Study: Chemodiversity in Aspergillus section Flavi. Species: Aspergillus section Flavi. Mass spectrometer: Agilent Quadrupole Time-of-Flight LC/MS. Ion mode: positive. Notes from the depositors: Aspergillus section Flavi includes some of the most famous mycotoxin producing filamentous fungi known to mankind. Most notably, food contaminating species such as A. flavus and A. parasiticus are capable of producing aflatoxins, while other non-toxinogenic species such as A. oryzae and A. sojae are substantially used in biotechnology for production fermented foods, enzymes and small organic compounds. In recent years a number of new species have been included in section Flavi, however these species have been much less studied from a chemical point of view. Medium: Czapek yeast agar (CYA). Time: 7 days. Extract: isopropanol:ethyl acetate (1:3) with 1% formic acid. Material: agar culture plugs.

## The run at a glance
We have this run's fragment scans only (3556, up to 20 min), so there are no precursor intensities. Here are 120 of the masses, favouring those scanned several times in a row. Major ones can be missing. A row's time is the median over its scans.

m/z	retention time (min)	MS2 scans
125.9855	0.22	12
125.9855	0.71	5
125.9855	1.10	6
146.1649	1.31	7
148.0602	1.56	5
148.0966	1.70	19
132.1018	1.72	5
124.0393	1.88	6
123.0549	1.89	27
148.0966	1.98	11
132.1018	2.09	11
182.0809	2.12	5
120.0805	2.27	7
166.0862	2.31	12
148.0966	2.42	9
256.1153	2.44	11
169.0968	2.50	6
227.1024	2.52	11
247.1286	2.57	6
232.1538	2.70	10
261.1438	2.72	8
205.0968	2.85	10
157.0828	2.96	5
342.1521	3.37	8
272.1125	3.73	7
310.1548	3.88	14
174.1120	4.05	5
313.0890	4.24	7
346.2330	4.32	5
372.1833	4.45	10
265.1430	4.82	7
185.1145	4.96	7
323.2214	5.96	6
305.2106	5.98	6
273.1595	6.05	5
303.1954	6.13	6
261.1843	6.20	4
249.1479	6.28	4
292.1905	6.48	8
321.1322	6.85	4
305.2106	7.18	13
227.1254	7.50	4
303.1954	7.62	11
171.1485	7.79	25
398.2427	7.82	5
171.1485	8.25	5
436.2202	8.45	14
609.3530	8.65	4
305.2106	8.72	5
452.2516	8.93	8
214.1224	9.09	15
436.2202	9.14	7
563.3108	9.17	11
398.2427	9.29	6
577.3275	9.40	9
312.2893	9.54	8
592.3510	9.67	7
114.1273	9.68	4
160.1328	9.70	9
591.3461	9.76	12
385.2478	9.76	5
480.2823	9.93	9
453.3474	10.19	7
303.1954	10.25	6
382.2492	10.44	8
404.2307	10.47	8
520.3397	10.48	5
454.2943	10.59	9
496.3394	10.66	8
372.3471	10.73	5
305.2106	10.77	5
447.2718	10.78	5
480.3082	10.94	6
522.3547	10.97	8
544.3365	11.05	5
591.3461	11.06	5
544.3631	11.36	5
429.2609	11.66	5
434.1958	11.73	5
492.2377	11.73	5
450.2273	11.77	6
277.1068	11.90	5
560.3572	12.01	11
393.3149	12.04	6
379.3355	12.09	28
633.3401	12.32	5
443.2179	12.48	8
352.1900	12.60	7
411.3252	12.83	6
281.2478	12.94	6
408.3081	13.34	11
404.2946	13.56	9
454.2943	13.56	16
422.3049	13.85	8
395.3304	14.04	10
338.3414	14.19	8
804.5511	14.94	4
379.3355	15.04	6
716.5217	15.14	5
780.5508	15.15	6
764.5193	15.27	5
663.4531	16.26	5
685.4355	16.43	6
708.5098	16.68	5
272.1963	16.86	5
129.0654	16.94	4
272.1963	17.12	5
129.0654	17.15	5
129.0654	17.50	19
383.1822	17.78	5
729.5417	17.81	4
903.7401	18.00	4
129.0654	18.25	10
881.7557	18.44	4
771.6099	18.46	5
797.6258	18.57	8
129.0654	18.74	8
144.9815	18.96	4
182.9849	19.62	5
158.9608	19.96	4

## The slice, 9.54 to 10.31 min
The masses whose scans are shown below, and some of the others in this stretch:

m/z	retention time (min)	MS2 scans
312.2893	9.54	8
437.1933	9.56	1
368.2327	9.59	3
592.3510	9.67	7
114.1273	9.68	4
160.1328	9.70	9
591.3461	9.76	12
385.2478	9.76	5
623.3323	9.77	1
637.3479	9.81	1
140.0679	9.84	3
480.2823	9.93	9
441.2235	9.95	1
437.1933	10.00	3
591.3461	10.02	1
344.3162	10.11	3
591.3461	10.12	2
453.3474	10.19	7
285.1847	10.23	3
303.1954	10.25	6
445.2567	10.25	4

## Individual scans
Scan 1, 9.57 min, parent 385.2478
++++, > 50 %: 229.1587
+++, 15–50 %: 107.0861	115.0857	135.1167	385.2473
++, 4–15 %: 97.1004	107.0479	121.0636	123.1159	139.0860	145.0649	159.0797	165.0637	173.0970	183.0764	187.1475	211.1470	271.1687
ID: Ion C23H33N2O3+, likely [M+H]+ of C23H32N2O3; structure open. Confidence 0.76.
Peaks: m/z 385.2473 C23H33N2O3+ (precursor); m/z 271.1687 C18H23O2+; m/z 229.1587 C16H21O+; m/z 211.1470 C16H19+; m/z 187.1475 C14H19+; m/z 183.0764 C8H11N2O3+; m/z 159.0797 C11H11O+; m/z 145.0649 C10H9O+; m/z 139.0860 C7H11N2O+; m/z 135.1167 C10H15+; m/z 123.1159 C9H15+; m/z 121.0636 C8H9O+; m/z 115.0857 C5H11N2O+; m/z 107.0861 C8H11+; m/z 107.0479 C7H7O+; m/z 97.1004 C7H13+

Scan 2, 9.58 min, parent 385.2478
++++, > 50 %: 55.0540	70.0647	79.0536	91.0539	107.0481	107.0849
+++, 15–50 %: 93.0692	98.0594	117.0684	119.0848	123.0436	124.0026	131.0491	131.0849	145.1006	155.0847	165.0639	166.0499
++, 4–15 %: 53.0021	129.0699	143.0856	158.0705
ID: Best ion formula, uncertain: C23H33N2O3+. This scan alone may not settle the call. Confidence 0.72.
Peaks: m/z 166.0499 C8H8NO3+; m/z 155.0847 C12H11+; m/z 145.1006 C11H13+; m/z 143.0856 C11H11+; m/z 131.0849 C10H11+; m/z 131.0491 C9H7O+; m/z 129.0699 C10H9+; m/z 123.0436 C7H7O2+; m/z 119.0848 C9H11+; m/z 107.0849 C8H11+; m/z 107.0481 C7H7O+; m/z 98.0594 C5H8NO+; m/z 93.0692 C7H9+; m/z 91.0539 C7H7+; m/z 79.0536 C6H7+; m/z 70.0647 C4H8N+; m/z 55.0540 C4H7+; m/z 53.0021 C3HO+

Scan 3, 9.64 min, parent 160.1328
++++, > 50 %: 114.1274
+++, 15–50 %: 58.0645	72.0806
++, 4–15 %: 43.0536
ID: Composition C8H18NO2+; not identified further. Confidence 1.00. Class: Carboxylic acids and derivatives.
Peaks: m/z 114.1274 C7H16N+ loss of CH2O2; m/z 72.0806 C4H10N+ loss of C4H8O2; m/z 58.0645 C3H8N+; m/z 43.0536 C3H7+

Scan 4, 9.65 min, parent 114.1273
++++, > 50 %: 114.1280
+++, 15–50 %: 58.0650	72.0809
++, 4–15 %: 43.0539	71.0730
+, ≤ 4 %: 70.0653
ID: Composition C7H16N+; not identified further. May be an in-source fragment. Confidence 1.00.
Peaks: m/z 114.1280 C7H16N+ (precursor); m/z 72.0809 C4H10N+ loss of C3H6; m/z 70.0653 C4H8N+ loss of C3H8; m/z 58.0650 C3H8N+ loss of C4H8; m/z 43.0539 C3H7+ loss of C4H9N

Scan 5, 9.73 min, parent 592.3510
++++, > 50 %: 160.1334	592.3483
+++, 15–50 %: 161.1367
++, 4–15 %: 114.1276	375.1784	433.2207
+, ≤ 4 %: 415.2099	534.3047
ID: By mass alone: 160.1334 C8H18NO2+, 114.1276 C7H16N+. Formula: undetermined. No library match.

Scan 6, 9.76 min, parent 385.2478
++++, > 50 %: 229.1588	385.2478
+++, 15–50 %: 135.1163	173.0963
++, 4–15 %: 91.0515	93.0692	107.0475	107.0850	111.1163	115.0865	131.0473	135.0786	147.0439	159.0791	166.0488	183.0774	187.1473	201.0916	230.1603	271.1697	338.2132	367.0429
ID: Ion C23H33N2O3+, likely [M+H]+ of C23H32N2O3; structure open. Confidence 0.75.
Peaks: m/z 385.2478 C23H33N2O3+ (precursor); m/z 229.1588 C16H21O+; m/z 187.1473 C14H19+; m/z 173.0963 C12H13O+; m/z 166.0488 C8H8NO3+; m/z 159.0791 C11H11O+; m/z 147.0439 C9H7O2+; m/z 135.1163 C10H15+; m/z 115.0865 C5H11N2O+; m/z 111.1163 C8H15+; m/z 107.0850 C8H11+; m/z 93.0692 C7H9+

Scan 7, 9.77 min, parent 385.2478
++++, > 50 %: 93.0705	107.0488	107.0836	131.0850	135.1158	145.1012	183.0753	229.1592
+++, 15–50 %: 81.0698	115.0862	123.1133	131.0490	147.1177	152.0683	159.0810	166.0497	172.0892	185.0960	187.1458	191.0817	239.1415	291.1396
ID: Best ion formula, uncertain: C23H33N2O3+. Confidence 0.74.
Peaks: m/z 239.1415 C17H19O+; m/z 191.0817 C10H11N2O2+; m/z 185.0960 C13H13O+; m/z 183.0753 C8H11N2O3+; m/z 166.0497 C8H8NO3+; m/z 145.1012 C11H13+; m/z 135.1158 C10H15+; m/z 131.0850 C10H11+; m/z 131.0490 C9H7O+; m/z 115.0862 C5H11N2O+; m/z 107.0488 C7H7O+; m/z 93.0705 C7H9+; m/z 81.0698 C6H9+

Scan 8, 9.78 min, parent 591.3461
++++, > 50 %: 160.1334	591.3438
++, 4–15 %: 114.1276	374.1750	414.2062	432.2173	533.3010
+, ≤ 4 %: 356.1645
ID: By mass alone: 160.1334 C8H18NO2+, 114.1276 C7H16N+. Formula: undetermined. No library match.

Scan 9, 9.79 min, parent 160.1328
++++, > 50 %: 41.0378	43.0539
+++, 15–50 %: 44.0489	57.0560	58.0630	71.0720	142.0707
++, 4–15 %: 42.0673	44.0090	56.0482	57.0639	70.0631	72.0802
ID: Composition C8H18NO2+; not identified further. Confidence 0.98. Class: Carboxylic acids and derivatives. This scan alone may not settle the call.
Peaks: m/z 72.0802 C4H10N+ loss of C4H8O2; m/z 44.0489 C2H6N+; m/z 43.0539 C3H7+; m/z 41.0378 C3H5+

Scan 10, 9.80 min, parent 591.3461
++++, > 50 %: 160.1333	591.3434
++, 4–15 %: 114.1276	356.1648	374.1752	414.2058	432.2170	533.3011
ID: By mass alone: 160.1333 C8H18NO2+, 114.1276 C7H16N+. Formula: undetermined. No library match.

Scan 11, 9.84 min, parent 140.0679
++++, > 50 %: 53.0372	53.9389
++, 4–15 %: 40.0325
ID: Best ion formula, uncertain: C5H11NNaO2+. This scan alone may not settle the call. Much of the strong signal is not assigned to this ion.

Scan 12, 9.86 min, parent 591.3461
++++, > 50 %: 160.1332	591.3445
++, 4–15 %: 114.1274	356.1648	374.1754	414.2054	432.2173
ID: By mass alone: 160.1332 C8H18NO2+, 114.1274 C7H16N+. Formula: undetermined. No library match.

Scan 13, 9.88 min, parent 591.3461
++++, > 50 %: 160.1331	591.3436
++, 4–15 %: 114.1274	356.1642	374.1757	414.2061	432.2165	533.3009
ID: By mass alone: 160.1331 C8H18NO2+, 114.1274 C7H16N+. Formula candidates: C32H51N2O6S+, score 0.10. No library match.

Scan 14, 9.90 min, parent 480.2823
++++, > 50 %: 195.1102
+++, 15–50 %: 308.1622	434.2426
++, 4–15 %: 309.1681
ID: Formula candidates: C26H39N3NaO4+, score 0.11. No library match.

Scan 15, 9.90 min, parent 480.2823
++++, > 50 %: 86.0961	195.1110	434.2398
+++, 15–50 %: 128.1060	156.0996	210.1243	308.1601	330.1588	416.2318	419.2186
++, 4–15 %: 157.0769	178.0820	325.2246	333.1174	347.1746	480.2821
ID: Mass differences fit C2H6O to 434.2398. By mass alone: 86.0961 C5H12N+. Formula: undetermined. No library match.

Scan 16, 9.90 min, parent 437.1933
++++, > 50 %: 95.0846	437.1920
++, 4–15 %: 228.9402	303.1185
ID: Best ion formula, uncertain: C24H30NaO6+. Confidence 0.88.
Peaks: m/z 437.1920 C24H30NaO6+ (precursor); m/z 303.1185 C15H20NaO5+; m/z 95.0846 C7H11+

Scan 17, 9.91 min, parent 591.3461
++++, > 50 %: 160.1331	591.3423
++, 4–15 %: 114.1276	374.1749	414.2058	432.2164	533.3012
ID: By mass alone: 160.1331 C8H18NO2+, 114.1276 C7H16N+. Formula: undetermined. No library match.

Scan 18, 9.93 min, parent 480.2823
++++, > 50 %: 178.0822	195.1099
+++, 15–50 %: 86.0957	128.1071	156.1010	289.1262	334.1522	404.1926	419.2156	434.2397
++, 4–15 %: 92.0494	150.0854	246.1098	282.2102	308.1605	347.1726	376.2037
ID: Mass differences fit C2H6O to 434.2397. By mass alone: 128.1071 C7H14NO+, 92.0494 C6H6N+, 86.0957 C5H12N+. Formula: undetermined. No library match.

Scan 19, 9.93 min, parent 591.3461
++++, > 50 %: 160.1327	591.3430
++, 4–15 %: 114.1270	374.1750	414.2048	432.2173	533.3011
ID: By mass alone: 160.1327 C8H18NO2+, 114.1270 C7H16N+. Formula: undetermined. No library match.

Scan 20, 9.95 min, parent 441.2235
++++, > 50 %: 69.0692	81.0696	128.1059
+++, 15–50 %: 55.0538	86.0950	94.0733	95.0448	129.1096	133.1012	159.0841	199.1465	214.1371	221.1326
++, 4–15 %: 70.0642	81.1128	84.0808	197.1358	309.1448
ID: By mass alone: 133.1012 C10H13+, 84.0808 C5H10N+, 81.0696 C6H9+, 69.0692 C5H9+, 55.0538 C4H7+. Formula: undetermined. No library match.

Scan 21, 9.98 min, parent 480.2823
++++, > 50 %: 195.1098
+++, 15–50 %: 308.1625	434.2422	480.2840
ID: Formula candidates: C26H39N3NaO4+, score 0.12. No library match.

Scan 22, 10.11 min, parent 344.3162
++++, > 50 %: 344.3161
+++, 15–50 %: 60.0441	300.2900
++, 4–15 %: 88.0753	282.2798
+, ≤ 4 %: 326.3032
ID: Composition C20H42NO3+; not identified further. Confidence 0.98.
Peaks: m/z 344.3161 C20H42NO3+ (precursor); m/z 300.2900 C18H38NO2+ loss of C2H4O; m/z 88.0753 C4H10NO+; m/z 60.0441 C2H6NO+
Possible structures for C20H41NO3 [M+H]+ (probability): 39% 4-(hydroxymethyl)-2-methyl-6-tetradecyl-1,3-oxazinan-5-ol, CCCCCCCCCCCCCCC1OC(C)NC(CO)C1O; 61% other

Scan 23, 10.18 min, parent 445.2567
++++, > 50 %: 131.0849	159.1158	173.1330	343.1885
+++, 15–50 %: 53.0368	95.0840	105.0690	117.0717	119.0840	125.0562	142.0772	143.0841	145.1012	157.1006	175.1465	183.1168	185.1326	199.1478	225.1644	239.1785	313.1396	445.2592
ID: By mass alone: 157.1006 C12H13+, 145.1012 C11H13+, 131.0849 C10H11+, 105.0690 C8H9+. Formula: undetermined. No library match.

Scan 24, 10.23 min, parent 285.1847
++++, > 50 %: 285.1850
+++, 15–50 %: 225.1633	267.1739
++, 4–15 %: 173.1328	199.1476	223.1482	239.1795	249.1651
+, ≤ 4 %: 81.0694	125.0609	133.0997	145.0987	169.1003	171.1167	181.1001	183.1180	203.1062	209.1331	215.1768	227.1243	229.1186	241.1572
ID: Composition C19H25O2+; not identified further. Confidence 1.00.
Peaks: m/z 285.1850 C19H25O2+ (precursor); m/z 267.1739 C19H23O+ loss of H2O; m/z 241.1572 C17H21O+ loss of C2H4O; m/z 239.1795 C18H23+ loss of CH2O2; m/z 225.1633 C17H21+ loss of C2H4O2; m/z 223.1482 C17H19+ loss of C2H6O2; m/z 203.1062 C13H15O2+ loss of C6H10; m/z 199.1476 C15H19+ loss of C4H6O2; m/z 181.1001 C14H13+; m/z 173.1328 C13H17+; m/z 171.1167 C13H15+; m/z 169.1003 C13H13+; m/z 81.0694 C6H9+
Possible structures for C19H28O4 [M+H-2H2O]+ (probability): 23% Monacolin J, CC1C=C2C=CC(C)C(CCC3CC(O)CC(=O)O3)C2C(O)C1; 77% other

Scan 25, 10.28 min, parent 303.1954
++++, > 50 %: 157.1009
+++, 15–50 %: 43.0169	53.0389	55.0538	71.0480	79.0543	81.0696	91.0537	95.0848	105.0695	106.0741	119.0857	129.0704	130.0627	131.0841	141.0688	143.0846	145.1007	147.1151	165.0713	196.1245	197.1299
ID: Composition C19H27O3+; not identified further. Confidence 0.96.
Peaks: m/z 196.1245 C15H16+•; m/z 157.1009 C12H13+; m/z 145.1007 C11H13+; m/z 143.0846 C11H11+; m/z 141.0688 C11H9+; m/z 129.0704 C10H9+; m/z 119.0857 C9H11+; m/z 105.0695 C8H9+; m/z 95.0848 C7H11+; m/z 91.0537 C7H7+; m/z 81.0696 C6H9+; m/z 79.0543 C6H7+; m/z 71.0480 C4H7O+; m/z 55.0538 C4H7+; m/z 53.0389 C4H5+; m/z 43.0169 C2H3O+

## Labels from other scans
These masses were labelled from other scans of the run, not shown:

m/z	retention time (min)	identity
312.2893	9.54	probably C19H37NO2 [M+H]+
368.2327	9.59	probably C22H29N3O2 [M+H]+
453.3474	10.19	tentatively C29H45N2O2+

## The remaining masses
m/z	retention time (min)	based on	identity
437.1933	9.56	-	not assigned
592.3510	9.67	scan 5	not assigned
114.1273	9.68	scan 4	C7H16N+
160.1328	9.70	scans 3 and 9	C8H18NO2+
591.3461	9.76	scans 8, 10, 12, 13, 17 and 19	not assigned
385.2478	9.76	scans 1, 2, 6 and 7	probably C23H32N2O3 [M+H]+
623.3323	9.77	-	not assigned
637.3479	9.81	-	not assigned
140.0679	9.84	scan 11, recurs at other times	tentatively C5H11NNaO2+ (the spectrum may be mixed) (perhaps background, or a peak's tail)
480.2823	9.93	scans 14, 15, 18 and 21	not assigned
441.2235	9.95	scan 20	not assigned
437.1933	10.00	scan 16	tentatively C24H30NaO6+
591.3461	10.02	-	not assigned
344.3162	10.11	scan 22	C20H42NO3+
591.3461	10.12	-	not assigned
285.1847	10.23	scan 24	C19H25O2+
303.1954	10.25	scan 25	C19H27O3+
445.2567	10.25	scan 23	not assigned